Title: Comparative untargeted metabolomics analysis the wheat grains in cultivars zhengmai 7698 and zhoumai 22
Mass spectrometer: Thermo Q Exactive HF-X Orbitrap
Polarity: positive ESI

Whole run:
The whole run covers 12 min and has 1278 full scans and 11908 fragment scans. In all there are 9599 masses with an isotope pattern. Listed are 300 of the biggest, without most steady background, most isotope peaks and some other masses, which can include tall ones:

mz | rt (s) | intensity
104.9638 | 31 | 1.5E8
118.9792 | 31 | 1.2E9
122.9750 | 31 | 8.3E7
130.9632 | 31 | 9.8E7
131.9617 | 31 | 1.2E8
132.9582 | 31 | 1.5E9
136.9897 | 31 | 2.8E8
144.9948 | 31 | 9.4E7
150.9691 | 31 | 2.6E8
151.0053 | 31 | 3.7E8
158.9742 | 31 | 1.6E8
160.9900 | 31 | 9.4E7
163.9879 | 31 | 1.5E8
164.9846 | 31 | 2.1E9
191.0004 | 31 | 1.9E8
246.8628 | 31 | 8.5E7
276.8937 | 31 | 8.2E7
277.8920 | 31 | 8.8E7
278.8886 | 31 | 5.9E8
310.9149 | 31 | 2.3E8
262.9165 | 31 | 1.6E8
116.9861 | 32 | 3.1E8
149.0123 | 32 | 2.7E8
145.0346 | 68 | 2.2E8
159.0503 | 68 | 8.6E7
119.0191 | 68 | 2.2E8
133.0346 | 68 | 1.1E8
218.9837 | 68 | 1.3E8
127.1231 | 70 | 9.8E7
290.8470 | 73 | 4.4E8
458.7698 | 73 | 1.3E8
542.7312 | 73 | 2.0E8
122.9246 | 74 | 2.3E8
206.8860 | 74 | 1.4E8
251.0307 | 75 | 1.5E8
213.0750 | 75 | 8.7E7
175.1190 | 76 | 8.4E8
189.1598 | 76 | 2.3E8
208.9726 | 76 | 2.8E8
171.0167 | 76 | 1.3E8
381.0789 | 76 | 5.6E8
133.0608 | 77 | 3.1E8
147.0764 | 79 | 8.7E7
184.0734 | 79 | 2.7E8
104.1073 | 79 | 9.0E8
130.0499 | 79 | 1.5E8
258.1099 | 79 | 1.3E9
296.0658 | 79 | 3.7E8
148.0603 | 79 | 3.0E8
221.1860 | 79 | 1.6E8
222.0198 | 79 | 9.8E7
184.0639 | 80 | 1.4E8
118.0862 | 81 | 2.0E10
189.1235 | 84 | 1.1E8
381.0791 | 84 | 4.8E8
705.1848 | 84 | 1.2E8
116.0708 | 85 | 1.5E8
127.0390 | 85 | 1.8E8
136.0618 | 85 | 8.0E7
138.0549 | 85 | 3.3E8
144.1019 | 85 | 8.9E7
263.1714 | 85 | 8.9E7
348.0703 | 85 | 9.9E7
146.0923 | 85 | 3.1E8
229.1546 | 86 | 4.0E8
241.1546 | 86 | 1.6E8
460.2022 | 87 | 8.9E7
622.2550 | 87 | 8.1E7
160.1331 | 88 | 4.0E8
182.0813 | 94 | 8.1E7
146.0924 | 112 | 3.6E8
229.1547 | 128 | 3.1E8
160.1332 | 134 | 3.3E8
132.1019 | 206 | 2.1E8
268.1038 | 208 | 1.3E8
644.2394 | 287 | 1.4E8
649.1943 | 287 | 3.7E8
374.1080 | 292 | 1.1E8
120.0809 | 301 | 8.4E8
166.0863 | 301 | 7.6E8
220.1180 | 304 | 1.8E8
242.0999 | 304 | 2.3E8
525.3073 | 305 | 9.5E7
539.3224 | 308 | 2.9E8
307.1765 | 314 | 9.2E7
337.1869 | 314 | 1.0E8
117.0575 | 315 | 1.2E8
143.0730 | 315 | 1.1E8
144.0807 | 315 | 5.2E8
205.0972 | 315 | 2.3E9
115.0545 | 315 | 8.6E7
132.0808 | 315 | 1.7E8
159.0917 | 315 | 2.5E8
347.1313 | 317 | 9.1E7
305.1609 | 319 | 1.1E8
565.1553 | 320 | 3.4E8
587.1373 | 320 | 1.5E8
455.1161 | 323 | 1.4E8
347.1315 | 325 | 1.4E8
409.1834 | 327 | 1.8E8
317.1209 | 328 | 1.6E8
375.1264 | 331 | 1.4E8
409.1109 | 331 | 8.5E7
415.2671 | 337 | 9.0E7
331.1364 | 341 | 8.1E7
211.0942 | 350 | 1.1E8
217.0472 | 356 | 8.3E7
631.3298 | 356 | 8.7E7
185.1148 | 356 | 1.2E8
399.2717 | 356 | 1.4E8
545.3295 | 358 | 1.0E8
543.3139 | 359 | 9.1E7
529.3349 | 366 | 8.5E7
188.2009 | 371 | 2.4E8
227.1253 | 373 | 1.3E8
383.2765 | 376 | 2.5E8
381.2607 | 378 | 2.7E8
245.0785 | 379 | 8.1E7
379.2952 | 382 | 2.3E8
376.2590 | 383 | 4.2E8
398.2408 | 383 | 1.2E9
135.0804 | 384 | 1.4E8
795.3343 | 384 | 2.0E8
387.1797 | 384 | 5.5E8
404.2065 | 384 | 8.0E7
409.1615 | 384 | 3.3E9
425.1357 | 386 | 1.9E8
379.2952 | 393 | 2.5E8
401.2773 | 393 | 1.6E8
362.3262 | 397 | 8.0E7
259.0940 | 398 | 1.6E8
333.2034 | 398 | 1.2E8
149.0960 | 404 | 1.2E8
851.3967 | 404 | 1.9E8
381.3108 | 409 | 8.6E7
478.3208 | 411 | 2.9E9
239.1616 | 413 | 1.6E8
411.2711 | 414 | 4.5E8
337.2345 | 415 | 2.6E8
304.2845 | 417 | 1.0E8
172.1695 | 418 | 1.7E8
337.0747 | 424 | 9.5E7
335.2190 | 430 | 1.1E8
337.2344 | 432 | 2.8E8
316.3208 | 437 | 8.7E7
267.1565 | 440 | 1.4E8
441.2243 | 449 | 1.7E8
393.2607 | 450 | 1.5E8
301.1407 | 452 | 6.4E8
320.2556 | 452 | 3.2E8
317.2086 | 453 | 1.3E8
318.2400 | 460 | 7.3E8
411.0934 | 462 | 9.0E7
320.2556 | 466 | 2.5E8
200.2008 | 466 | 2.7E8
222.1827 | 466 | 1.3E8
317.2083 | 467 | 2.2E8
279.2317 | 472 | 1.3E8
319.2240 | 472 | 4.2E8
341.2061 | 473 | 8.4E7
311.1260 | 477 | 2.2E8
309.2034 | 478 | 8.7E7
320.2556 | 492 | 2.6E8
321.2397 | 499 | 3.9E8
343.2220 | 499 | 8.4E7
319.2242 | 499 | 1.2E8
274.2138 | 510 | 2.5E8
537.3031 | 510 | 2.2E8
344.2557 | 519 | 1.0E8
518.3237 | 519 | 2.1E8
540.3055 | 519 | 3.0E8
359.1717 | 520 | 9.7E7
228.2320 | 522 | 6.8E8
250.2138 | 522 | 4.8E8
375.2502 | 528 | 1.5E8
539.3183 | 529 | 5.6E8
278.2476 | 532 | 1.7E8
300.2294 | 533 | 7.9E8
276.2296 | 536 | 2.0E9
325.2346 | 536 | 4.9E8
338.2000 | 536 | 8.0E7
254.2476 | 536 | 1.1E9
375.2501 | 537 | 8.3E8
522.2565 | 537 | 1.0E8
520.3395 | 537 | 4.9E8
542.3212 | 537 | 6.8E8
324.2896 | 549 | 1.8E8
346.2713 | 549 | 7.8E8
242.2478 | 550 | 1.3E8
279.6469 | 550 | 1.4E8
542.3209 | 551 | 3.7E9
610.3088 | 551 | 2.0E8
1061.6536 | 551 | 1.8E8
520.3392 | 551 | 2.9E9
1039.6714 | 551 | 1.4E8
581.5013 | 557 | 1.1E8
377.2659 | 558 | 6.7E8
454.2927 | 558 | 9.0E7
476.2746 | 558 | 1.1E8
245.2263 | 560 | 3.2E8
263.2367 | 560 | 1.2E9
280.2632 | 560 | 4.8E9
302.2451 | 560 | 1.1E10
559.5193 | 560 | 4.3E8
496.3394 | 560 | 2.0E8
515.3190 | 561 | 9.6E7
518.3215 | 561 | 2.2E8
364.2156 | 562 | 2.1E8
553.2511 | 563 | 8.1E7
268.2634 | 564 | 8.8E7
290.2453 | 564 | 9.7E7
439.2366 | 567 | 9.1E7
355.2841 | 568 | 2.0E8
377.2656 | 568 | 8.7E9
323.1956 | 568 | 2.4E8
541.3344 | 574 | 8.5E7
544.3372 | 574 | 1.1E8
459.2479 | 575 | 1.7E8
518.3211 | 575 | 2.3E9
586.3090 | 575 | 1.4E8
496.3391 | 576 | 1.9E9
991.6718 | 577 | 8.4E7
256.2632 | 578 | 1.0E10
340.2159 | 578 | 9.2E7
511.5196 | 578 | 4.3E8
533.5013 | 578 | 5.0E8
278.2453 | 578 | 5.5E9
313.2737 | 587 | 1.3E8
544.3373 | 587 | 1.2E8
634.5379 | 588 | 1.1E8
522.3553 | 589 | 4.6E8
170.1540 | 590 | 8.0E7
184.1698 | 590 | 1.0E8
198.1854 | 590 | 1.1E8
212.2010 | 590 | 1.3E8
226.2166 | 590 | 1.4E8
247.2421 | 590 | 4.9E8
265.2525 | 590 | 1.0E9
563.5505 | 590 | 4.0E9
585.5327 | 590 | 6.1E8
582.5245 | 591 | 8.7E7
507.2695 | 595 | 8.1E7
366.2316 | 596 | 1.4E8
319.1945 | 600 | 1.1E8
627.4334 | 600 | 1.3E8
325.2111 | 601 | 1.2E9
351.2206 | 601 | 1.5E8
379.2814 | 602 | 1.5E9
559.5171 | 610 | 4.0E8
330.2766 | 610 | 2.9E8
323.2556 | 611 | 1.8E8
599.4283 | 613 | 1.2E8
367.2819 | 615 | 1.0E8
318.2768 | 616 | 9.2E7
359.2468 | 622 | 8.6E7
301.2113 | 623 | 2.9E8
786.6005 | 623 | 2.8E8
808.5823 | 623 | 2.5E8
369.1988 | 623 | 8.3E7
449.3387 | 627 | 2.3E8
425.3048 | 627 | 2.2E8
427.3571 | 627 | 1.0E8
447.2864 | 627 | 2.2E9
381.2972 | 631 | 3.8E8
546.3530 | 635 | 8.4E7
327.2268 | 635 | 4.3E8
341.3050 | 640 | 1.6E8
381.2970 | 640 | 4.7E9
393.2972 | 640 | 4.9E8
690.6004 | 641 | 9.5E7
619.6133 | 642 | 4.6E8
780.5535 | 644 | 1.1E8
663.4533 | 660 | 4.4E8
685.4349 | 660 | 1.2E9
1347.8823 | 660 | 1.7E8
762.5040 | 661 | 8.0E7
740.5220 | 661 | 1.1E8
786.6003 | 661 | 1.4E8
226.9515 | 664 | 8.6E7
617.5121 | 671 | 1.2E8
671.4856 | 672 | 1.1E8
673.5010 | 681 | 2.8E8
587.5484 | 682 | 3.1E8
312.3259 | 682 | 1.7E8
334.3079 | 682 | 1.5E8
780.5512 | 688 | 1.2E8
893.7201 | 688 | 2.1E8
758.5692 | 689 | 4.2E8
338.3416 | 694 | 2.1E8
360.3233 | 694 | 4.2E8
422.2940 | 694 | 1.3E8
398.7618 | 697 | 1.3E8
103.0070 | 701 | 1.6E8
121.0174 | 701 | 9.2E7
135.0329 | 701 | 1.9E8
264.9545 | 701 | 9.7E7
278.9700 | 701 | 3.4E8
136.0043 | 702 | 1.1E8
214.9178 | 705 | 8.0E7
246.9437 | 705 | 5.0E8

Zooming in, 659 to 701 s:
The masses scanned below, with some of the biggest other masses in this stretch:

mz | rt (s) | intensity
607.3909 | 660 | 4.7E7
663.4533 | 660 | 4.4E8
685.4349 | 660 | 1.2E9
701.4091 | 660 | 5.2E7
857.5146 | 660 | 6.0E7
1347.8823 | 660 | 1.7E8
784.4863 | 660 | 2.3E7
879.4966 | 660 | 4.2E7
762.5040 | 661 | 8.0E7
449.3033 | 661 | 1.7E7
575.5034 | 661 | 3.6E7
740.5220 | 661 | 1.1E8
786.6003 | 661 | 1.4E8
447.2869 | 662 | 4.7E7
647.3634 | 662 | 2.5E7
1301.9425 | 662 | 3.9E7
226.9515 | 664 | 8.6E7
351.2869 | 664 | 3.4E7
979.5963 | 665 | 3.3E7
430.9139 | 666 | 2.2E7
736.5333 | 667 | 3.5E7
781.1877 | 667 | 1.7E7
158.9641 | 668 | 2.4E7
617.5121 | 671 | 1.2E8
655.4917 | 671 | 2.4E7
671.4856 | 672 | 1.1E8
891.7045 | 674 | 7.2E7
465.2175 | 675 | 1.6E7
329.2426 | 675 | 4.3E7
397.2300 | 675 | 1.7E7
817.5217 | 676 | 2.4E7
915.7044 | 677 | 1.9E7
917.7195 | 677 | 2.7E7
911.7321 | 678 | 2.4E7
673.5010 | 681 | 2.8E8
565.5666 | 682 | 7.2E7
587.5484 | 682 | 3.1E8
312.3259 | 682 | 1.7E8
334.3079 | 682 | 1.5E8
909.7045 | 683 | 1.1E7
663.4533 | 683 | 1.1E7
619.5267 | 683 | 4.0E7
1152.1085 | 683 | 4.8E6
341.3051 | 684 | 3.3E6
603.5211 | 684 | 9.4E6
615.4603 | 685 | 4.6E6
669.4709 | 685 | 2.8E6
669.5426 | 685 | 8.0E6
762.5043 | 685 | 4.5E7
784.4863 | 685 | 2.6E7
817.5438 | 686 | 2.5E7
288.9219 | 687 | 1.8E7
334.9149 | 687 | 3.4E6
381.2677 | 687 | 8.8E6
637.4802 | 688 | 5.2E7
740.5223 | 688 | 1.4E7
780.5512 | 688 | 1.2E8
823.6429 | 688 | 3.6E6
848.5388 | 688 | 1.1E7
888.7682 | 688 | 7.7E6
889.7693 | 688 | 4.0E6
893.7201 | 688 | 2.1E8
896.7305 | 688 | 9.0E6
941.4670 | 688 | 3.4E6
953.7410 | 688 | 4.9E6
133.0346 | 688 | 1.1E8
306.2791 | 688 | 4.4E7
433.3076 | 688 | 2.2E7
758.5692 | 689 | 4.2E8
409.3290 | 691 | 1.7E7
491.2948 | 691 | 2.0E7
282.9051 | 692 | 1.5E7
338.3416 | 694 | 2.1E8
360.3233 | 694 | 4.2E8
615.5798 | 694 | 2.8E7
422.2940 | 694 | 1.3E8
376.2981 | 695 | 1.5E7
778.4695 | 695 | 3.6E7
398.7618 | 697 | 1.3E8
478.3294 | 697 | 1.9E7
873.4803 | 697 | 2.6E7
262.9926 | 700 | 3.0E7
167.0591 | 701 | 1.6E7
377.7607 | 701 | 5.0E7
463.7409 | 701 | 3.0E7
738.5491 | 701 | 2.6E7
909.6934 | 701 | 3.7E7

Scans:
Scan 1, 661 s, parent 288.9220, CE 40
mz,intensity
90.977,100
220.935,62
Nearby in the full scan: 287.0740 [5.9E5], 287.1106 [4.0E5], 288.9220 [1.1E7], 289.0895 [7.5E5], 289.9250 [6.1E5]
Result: Likely inorganic or metal-containing ion. Confidence 0.80.

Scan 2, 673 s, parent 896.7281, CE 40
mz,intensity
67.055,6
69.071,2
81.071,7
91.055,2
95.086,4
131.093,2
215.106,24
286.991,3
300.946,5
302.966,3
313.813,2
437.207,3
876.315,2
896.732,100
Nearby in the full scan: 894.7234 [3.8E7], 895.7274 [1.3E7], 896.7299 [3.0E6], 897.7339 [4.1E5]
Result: Fragments with one fitting formula: 95.086 C7H11+, 81.071 C6H9+, 67.055 C5H7+.

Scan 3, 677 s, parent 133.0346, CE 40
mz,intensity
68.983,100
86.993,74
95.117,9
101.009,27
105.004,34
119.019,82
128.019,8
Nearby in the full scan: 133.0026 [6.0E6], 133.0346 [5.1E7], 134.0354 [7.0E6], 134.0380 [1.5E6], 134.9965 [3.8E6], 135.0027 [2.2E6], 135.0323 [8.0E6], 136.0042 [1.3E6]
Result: Likely magnesium adduct ion: MgC3H9O4+. Confidence 0.97.

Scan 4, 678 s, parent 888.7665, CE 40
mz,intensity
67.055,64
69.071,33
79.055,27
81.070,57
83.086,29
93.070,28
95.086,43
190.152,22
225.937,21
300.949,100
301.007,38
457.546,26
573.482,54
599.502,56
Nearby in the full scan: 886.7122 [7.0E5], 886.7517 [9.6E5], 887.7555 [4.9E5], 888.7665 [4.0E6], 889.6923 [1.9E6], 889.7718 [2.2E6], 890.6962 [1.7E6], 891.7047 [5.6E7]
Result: Ion formula C55H102NO7+; adduct and structure open. This ion alone may not settle the call.

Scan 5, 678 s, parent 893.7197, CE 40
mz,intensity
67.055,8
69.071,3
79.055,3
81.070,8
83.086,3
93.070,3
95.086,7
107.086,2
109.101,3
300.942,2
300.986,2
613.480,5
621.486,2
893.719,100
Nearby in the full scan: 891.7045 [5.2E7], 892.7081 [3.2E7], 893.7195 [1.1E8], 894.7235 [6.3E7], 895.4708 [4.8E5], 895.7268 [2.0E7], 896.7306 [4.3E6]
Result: Tentative composition C55H98NaO7+.
Peak formulas, by exact mass:
- m/z 67.055 C5H7+
- m/z 69.071 C5H9+
- m/z 79.055 C6H7+
- m/z 81.070 C6H9+
- m/z 83.086 C6H11+
- m/z 93.070 C7H9+
- m/z 95.086 C7H11+
- m/z 107.086 C8H11+
- m/z 109.101 C8H13+
- m/z 613.480 C37H66NaO5+
- m/z 621.486 C39H66NaO4+
- m/z 893.719 C55H98NaO7+ precursor

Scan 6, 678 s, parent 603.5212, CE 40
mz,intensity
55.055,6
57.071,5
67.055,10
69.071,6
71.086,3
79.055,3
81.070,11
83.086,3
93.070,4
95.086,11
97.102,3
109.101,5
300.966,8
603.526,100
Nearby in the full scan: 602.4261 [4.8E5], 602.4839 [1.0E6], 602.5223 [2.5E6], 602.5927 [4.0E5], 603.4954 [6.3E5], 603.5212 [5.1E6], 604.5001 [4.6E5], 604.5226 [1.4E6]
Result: Fragments with one fitting formula: 109.101 C8H13+, 97.102 C7H13+, 95.086 C7H11+, 93.070 C7H9+, 83.086 C6H11+, 81.070 C6H9+, 79.055 C6H7+, 71.086 C5H11+, 69.071 C5H9+, 55.055 C4H7+.

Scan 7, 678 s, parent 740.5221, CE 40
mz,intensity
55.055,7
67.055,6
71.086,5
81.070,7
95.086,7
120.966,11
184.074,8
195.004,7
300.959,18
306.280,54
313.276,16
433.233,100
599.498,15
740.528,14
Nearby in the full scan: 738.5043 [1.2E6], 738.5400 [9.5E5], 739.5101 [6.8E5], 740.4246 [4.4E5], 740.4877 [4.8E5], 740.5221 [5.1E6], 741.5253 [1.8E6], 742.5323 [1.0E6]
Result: Tentative composition C39H76NNaO8P+. Confidence 0.59.
Peak formulas, by exact mass:
- m/z 55.055 C4H7+
- m/z 67.055 C5H7+
- m/z 71.086 C5H11+
- m/z 81.070 C6H9+
- m/z 95.086 C7H11+
- m/z 195.004 C3H9NaO6P+
- m/z 306.280 C20H36NO+
- m/z 313.276 C19H37O3+
- m/z 433.233 C19H39NaO7P+
- m/z 740.528 C39H76NNaO8P+ precursor

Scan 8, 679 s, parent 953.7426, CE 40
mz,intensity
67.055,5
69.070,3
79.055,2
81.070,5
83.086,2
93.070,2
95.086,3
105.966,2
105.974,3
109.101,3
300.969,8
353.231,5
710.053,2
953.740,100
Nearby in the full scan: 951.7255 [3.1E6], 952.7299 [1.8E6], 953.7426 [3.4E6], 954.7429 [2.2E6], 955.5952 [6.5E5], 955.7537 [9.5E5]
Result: Fragments with one fitting formula: 109.101 C8H13+, 95.086 C7H11+, 93.070 C7H9+, 83.086 C6H11+, 81.070 C6H9+, 79.055 C6H7+, 69.070 C5H9+, 67.055 C5H7+.

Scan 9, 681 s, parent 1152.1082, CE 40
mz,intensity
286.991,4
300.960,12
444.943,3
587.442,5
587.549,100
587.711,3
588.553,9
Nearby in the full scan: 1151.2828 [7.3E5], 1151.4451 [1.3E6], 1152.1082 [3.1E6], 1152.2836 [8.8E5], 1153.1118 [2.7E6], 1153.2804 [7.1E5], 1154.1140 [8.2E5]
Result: Ion formula C72H144N4NaO4+; adduct and structure open. This ion alone may not settle the call. Much of the strong signal is not assigned to this ion.

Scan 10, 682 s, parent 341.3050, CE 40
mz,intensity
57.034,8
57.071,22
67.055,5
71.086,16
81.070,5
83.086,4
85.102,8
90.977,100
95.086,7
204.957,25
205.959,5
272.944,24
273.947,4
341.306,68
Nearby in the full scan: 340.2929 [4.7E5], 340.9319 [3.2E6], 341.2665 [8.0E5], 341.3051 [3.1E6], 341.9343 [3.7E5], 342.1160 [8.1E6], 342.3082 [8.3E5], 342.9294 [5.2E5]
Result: Ion formula C21H41O3+; adduct and structure open. Much of the strong signal is not assigned to this ion. The spectrum may be mixed.

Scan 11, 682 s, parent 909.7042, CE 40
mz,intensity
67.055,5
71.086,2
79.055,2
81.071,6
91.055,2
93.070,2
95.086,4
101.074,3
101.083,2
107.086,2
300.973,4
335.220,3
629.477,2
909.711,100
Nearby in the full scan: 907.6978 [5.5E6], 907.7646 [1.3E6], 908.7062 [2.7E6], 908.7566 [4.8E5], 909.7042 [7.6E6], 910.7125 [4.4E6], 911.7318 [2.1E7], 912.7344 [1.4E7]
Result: Fragments with one fitting formula: 107.086 C8H11+, 101.083 C3H9N4+, 95.086 C7H11+, 93.070 C7H9+, 91.055 C7H7+, 81.071 C6H9+, 79.055 C6H7+, 71.086 C5H11+, 67.055 C5H7+. Commonly read as 91.055 (benzyl or tropylium), though other structures fit.

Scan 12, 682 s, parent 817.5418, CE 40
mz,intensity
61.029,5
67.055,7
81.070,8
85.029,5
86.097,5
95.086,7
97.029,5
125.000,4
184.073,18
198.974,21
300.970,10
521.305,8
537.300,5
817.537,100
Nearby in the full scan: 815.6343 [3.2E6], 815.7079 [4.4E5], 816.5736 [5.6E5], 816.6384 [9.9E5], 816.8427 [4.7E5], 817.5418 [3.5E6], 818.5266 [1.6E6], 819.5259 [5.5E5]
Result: Fragments with one fitting formula: 97.029 C5H5O2+, 95.086 C7H11+, 86.097 C5H12N+, 85.029 C4H5O2+, 81.070 C6H9+, 67.055 C5H7+, 61.029 C2H5O2+.

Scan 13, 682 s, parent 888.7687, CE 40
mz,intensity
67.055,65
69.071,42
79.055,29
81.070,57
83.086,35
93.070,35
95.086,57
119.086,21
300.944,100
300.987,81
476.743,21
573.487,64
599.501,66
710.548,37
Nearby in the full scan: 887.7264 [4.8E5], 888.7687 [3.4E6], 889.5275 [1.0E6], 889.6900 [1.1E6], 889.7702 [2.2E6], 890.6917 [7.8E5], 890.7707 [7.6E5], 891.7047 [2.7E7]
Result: Fragments with one fitting formula: 119.086 C9H11+, 95.086 C7H11+, 93.070 C7H9+, 83.086 C6H11+, 81.070 C6H9+, 79.055 C6H7+, 69.071 C5H9+, 67.055 C5H7+.

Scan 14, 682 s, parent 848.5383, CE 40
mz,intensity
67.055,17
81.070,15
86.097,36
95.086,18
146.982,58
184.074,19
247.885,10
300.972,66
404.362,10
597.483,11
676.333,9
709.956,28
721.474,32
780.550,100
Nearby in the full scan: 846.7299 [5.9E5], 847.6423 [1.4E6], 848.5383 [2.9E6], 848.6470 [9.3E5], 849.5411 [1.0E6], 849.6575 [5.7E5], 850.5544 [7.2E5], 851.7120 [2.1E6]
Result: Fragments with one fitting formula: 95.086 C7H11+, 86.097 C5H12N+, 81.070 C6H9+, 67.055 C5H7+.

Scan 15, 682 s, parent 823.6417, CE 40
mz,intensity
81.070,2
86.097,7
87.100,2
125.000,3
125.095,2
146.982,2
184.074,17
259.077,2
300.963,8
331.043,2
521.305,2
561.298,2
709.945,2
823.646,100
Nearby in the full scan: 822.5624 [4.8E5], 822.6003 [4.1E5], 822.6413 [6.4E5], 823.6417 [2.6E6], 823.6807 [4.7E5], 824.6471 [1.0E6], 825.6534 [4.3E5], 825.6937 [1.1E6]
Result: Fragments with one fitting formula: 86.097 C5H12N+, 81.070 C6H9+.

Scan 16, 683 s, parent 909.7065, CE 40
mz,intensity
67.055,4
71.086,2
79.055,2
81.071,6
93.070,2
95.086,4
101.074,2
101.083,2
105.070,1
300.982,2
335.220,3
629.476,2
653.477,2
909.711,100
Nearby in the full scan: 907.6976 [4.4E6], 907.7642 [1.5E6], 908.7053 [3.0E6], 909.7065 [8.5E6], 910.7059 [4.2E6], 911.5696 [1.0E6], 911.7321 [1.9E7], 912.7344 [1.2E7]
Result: Tentative composition C55H96NaO8+.

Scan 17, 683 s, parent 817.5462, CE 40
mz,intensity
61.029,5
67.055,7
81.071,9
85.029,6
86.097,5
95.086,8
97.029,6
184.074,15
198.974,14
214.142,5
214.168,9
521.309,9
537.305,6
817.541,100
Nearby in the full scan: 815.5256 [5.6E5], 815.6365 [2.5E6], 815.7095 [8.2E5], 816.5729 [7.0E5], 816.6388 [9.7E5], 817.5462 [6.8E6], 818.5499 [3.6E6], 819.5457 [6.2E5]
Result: Fragments with one fitting formula: 97.029 C5H5O2+, 95.086 C7H11+, 86.097 C5H12N+, 85.029 C4H5O2+, 81.071 C6H9+, 67.055 C5H7+, 61.029 C2H5O2+.

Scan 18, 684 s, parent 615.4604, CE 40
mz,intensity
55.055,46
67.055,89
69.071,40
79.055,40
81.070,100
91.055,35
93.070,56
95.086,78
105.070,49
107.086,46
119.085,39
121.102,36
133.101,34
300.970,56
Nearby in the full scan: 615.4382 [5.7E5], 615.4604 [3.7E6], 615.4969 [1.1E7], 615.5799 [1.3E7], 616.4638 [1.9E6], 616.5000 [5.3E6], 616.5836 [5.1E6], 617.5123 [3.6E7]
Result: Fragments with one fitting formula: 133.101 C10H13+, 121.102 C9H13+, 119.085 C9H11+, 107.086 C8H11+, 105.070 C8H9+, 95.086 C7H11+, 93.070 C7H9+, 91.055 C7H7+, 81.070 C6H9+, 79.055 C6H7+, 69.071 C5H9+, 67.055 C5H7+. Commonly read as 91.055 (benzyl or tropylium), though other structures fit. Candidate ion formulas, none certain: C38H63O6+ 0.26. The spectrum may be mixed.

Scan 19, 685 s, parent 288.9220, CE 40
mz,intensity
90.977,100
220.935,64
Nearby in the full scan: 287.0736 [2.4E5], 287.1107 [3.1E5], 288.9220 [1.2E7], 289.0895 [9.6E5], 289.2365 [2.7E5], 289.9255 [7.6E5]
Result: Likely inorganic or metal-containing ion. Confidence 0.80.

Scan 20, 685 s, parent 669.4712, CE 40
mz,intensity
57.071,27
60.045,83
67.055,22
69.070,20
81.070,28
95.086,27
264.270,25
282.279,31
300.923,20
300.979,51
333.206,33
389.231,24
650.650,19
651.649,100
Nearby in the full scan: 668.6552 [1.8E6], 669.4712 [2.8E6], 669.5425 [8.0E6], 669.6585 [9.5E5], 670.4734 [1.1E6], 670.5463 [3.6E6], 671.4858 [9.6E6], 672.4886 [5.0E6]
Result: Tentative composition C39H66NaO7+. This spectrum alone may not be enough to confirm it. The spectrum may be mixed.

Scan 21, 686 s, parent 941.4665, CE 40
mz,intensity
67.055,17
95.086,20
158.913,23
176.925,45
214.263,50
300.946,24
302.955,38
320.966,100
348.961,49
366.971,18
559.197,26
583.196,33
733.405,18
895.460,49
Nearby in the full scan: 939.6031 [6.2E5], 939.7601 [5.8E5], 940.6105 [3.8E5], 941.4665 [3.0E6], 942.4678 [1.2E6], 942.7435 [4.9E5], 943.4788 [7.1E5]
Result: Fragments with one fitting formula: 95.086 C7H11+.

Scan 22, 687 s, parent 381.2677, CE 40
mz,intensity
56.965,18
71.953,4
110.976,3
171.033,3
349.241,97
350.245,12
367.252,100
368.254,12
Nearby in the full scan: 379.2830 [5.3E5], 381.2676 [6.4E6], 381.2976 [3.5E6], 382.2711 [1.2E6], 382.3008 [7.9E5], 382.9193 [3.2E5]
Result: Losses from the precursor: CH4O to 349.241. Candidate ion formulas, none certain: C19H41O5S+ 0.32.

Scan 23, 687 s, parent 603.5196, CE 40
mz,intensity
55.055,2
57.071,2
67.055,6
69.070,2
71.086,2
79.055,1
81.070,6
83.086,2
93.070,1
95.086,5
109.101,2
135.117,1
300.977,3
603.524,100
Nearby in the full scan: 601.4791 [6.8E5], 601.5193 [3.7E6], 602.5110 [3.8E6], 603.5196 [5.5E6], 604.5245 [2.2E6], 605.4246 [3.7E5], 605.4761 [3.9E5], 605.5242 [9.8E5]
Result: Candidate ion formulas, none certain: C35H71O7+ 0.86. Top candidate: [M+H]+ of C35H70O7. Assuming C35H71O7+: fragments: 135.117 C10H15+, 109.101 C8H13+, 95.086 C7H11+, 93.070 C7H9+, 83.086 C6H11+, 81.070 C6H9+, 79.055 C6H7+, 71.086 C5H11+, 69.070 C5H9+, 67.055 C5H7+, 57.071 C4H9+, 55.055 C4H7+.

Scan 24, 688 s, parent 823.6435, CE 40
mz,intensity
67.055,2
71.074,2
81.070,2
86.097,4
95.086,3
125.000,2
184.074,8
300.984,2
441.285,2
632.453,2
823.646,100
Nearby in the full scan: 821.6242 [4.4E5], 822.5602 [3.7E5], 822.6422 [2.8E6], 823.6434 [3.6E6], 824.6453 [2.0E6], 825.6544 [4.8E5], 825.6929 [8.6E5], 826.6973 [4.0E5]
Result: Fragments with one fitting formula: 95.086 C7H11+, 86.097 C5H12N+, 81.070 C6H9+, 67.055 C5H7+.

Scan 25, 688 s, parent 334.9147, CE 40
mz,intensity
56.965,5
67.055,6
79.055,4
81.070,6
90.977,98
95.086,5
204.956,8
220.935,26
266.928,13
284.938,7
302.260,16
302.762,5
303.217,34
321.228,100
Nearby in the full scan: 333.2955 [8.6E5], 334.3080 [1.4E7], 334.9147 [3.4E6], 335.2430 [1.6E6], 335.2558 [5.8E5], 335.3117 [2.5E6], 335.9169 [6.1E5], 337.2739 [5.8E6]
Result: Fragments with one fitting formula: 95.086 C7H11+, 81.070 C6H9+, 67.055 C5H7+. The spectrum may be mixed.

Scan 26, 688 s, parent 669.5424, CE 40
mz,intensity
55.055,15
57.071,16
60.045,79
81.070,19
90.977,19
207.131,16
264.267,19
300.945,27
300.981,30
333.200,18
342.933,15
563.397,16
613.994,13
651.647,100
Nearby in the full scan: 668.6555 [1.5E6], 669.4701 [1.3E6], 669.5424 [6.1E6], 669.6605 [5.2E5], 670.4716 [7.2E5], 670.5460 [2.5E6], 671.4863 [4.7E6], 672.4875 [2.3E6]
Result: Fragments with one fitting formula: 81.070 C6H9+, 55.055 C4H7+.

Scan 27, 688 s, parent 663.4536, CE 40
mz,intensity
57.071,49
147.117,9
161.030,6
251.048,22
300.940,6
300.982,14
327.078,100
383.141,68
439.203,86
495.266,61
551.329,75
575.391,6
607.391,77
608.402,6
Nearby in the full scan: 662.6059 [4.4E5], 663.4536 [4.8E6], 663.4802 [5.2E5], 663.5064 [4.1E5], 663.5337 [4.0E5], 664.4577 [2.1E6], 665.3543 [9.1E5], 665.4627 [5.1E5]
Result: Tentative: Tris(2,4-di-tert-butylphenyl)phosphate (C42H63O4P, [M+H]+), CC(C)(C)c1ccc(OP(=O)(Oc2ccc(C(C)(C)C)cc2C(C)(C)C)Oc2ccc(C(C)(C)C)cc2C(C)(C)C)c(C(C)(C)C)c1, or a close isomer.
Peak formulas, by exact mass:
- m/z 327.078 C18H16O4P+
- m/z 383.141 C22H24O4P+
- m/z 439.203 C26H32O4P+
- m/z 495.266 C30H40O4P+ loss of C12H24
- m/z 551.329 C34H48O4P+ loss of C8H16
- m/z 607.391 C38H56O4P+ loss of C4H8

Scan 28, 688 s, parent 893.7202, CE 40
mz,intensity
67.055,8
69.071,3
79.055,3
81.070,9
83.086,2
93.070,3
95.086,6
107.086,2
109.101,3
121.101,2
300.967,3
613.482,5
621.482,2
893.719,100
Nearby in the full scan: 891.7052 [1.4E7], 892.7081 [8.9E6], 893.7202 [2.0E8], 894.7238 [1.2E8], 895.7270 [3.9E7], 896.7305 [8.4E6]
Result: Tentative composition C55H98NaO7+.
Peak formulas, by exact mass:
- m/z 67.055 C5H7+
- m/z 69.071 C5H9+
- m/z 79.055 C6H7+
- m/z 81.070 C6H9+
- m/z 83.086 C6H11+
- m/z 93.070 C7H9+
- m/z 95.086 C7H11+
- m/z 107.086 C8H11+
- m/z 109.101 C8H13+
- m/z 121.101 C9H13+
- m/z 893.719 C55H98NaO7+ precursor

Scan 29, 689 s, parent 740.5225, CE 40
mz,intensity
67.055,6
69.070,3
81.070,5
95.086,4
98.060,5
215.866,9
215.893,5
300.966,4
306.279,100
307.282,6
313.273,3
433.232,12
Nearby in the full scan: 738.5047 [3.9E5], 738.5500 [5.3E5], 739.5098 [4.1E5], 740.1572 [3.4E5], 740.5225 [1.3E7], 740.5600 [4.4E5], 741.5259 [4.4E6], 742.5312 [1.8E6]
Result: Tentatively LNAPE 18:2/N-18:2, CCCCCC=CCC=CCCCCCCCC(=O)NCCOP(=O)(O)OCC(O)COC(=O)CCCCCCCC=CCC=CCCCCC or a related isomer (C41H74NO8P, [M+H]+). Confidence 0.59.
Peak formulas, by exact mass:
- m/z 67.055 C5H7+
- m/z 81.070 C6H9+
- m/z 98.060 C5H8NO+
- m/z 306.279 C20H36NO+

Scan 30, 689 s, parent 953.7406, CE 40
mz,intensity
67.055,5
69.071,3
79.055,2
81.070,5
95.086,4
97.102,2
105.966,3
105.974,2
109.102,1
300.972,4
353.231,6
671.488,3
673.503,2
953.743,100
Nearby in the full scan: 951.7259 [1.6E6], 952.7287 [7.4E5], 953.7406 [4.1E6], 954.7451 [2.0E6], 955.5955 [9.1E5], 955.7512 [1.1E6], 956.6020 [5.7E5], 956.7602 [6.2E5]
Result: Fragments with one fitting formula: 109.102 C8H13+, 97.102 C7H13+, 95.086 C7H11+, 81.070 C6H9+, 79.055 C6H7+, 69.071 C5H9+, 67.055 C5H7+.

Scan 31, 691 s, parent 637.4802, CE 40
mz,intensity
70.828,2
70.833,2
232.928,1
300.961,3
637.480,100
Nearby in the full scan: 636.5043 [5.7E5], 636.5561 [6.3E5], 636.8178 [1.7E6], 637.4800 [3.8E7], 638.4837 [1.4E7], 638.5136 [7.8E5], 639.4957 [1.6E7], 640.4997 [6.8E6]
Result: Ion formula C39H66NaO5+; adduct and structure open. This ion alone may not settle the call.

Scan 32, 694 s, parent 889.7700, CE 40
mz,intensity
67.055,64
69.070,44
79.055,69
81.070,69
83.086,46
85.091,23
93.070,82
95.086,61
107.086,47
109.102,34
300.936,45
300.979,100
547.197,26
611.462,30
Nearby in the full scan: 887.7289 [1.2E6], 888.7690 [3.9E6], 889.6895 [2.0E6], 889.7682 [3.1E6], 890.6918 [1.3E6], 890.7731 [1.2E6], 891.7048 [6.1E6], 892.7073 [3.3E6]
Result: Fragments with one fitting formula: 109.102 C8H13+, 107.086 C8H11+, 95.086 C7H11+, 93.070 C7H9+, 83.086 C6H11+, 81.070 C6H9+, 79.055 C6H7+, 69.070 C5H9+, 67.055 C5H7+.

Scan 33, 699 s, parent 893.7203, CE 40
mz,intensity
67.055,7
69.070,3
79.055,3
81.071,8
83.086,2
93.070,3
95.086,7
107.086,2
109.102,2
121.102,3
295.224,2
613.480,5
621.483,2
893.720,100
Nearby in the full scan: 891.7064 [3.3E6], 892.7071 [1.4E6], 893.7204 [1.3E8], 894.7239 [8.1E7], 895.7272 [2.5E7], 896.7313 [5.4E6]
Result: Tentative composition C55H98NaO7+.
Peak formulas, by exact mass:
- m/z 67.055 C5H7+
- m/z 69.070 C5H9+
- m/z 79.055 C6H7+
- m/z 81.071 C6H9+
- m/z 83.086 C6H11+
- m/z 93.070 C7H9+
- m/z 95.086 C7H11+
- m/z 107.086 C8H11+
- m/z 109.102 C8H13+
- m/z 121.102 C9H13+
- m/z 295.224 C16H32NaO3+
- m/z 893.720 C55H98NaO7+ precursor

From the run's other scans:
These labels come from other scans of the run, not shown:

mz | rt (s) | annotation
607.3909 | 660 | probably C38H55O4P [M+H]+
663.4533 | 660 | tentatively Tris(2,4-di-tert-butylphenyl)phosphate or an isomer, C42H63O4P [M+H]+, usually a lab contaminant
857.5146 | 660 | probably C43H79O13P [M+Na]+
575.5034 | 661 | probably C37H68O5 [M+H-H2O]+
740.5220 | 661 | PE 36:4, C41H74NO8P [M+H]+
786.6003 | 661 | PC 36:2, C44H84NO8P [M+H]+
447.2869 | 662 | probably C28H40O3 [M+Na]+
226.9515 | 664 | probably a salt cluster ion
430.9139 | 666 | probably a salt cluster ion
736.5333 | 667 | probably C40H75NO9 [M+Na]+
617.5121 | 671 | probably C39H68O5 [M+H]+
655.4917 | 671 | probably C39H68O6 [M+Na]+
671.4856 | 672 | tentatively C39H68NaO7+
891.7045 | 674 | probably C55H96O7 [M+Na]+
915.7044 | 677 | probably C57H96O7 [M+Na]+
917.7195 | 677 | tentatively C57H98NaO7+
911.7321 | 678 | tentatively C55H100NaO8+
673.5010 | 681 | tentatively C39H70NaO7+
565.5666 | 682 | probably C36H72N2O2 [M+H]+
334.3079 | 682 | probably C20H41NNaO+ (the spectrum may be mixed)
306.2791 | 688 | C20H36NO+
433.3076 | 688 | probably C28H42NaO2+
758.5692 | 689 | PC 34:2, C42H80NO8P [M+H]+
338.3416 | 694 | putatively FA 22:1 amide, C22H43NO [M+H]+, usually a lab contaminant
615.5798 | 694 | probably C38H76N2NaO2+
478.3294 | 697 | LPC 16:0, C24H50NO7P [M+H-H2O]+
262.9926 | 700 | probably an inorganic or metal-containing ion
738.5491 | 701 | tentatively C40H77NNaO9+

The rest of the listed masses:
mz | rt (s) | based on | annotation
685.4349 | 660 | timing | probably [M+Na]+ of the molecule that gives 663.4533 (tentatively Tris(2,4-di-tert-butylphenyl)phosphate or an isomer), usually a lab contaminant
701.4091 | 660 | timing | probably [M+K]+ of the molecule that gives 663.4533 (tentatively Tris(2,4-di-tert-butylphenyl)phosphate or an isomer), usually a lab contaminant
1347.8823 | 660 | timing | probably [2M+Na]+ of the molecule that gives 663.4533 (tentatively Tris(2,4-di-tert-butylphenyl)phosphate or an isomer), usually a lab contaminant
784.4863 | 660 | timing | probably [M+2Na-H]+ of the molecule that gives 740.5220 (PE 36:4)
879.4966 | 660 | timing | probably [M+2Na-H]+ of the molecule that gives 857.5146 (C43H79O13P)
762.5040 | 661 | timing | probably [M+Na]+ of the molecule that gives 740.5220 (PE 36:4)
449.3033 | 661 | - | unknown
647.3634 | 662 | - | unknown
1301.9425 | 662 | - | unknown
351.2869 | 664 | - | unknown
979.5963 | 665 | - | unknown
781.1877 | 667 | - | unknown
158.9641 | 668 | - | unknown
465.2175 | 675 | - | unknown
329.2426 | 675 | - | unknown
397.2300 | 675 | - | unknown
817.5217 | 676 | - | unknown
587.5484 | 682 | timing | probably [M+Na]+ of the molecule that gives 565.5666 (C36H72N2O2)
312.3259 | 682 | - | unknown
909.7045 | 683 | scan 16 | perhaps an isotope peak of C55H96NaO8+
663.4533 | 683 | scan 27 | tentatively Tris(2,4-di-tert-butylphenyl)phosphate or an isomer, C42H63O4P [M+H]+, usually a lab contaminant
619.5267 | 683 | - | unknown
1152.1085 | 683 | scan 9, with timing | probably [2M+Na]+ of the molecule that gives 565.5666 (C36H72N2O2)
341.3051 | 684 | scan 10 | probably C21H41O3+ (the spectrum may be mixed)
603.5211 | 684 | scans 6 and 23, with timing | probably [M+K]+ of the molecule that gives 565.5666 (C36H72N2O2)
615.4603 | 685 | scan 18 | unknown
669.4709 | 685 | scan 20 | tentatively C39H66NaO7+ (the spectrum may be mixed)
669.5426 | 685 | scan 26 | unknown
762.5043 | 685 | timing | probably [M+Na]+ of the molecule that gives 740.5223 (tentatively LNAPE 18:2/N-18:2 or an isomer)
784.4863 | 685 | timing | probably [M+2Na-H]+ of the molecule that gives 740.5223 (tentatively LNAPE 18:2/N-18:2 or an isomer)
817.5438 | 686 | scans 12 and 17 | unknown
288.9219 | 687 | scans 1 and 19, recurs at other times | probably an inorganic or metal-containing ion (perhaps background, or a peak's tail)
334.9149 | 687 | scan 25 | unknown
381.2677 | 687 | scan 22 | unknown
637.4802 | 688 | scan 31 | probably C39H66NaO5+
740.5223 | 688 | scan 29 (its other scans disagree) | tentatively LNAPE 18:2/N-18:2 or an isomer, C41H74NO8P [M+H]+
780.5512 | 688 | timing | probably [M+Na]+ of the molecule that gives 758.5692 (PC 34:2)
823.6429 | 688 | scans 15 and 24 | unknown
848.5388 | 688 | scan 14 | unknown
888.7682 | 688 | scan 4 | probably C55H102NO7+
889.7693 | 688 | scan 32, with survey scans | probably an isotope peak of 888.7682
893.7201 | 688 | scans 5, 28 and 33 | tentatively C55H98NaO7+
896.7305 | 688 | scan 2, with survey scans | probably an isotope peak of 893.7201
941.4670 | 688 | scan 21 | unknown
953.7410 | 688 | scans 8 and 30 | unknown
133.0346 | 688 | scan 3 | probably a magnesium adduct ion
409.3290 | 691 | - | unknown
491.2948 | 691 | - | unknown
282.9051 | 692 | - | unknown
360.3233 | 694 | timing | probably [M+Na]+ of the molecule that gives 338.3416 (putatively FA 22:1 amide), usually a lab contaminant
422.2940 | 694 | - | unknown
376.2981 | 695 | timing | probably [M+K]+ of the molecule that gives 338.3416 (putatively FA 22:1 amide), usually a lab contaminant
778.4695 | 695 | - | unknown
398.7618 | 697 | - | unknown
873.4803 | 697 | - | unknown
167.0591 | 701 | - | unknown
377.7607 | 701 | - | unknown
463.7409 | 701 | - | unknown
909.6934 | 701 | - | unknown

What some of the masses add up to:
- At 660 s, 4 masses probably come from one molecule, tentatively Tris(2,4-di-tert-butylphenyl)phosphate or an isomer (C42H63O4P), usually a lab contaminant: 663.4533 [M+H]+, 685.4349 [M+Na]+, 701.4091 [M+K]+ and 1347.8823 [2M+Na]+.
- At 660 s, 2 masses probably come from one molecule, C43H79O13P: 857.5146 [M+Na]+ and 879.4966 [M+2Na-H]+.
- At 661 s, 3 masses probably come from one molecule, PE 36:4 (C41H74NO8P): 740.5220 [M+H]+, 762.5040 [M+Na]+ and 784.4863 [M+2Na-H]+.
- At 682 s, 4 masses probably come from one molecule, C36H72N2O2: 565.5666 [M+H]+, 587.5484 [M+Na]+, 603.5211 [M+K]+ and 1152.1085 [2M+Na]+.
- At 688 s, 3 masses probably come from one molecule, tentatively LNAPE 18:2/N-18:2 or an isomer (C41H74NO8P): 740.5223 [M+H]+, 762.5043 [M+Na]+ and 784.4863 [M+2Na-H]+.
- At 689 s, 2 masses probably come from one molecule, PC 34:2 (C42H80NO8P): 758.5692 [M+H]+ and 780.5512 [M+Na]+.
- At 694 s, 3 masses probably come from one molecule, putatively FA 22:1 amide (C22H43NO), usually a lab contaminant: 338.3416 [M+H]+, 360.3233 [M+Na]+ and 376.2981 [M+K]+.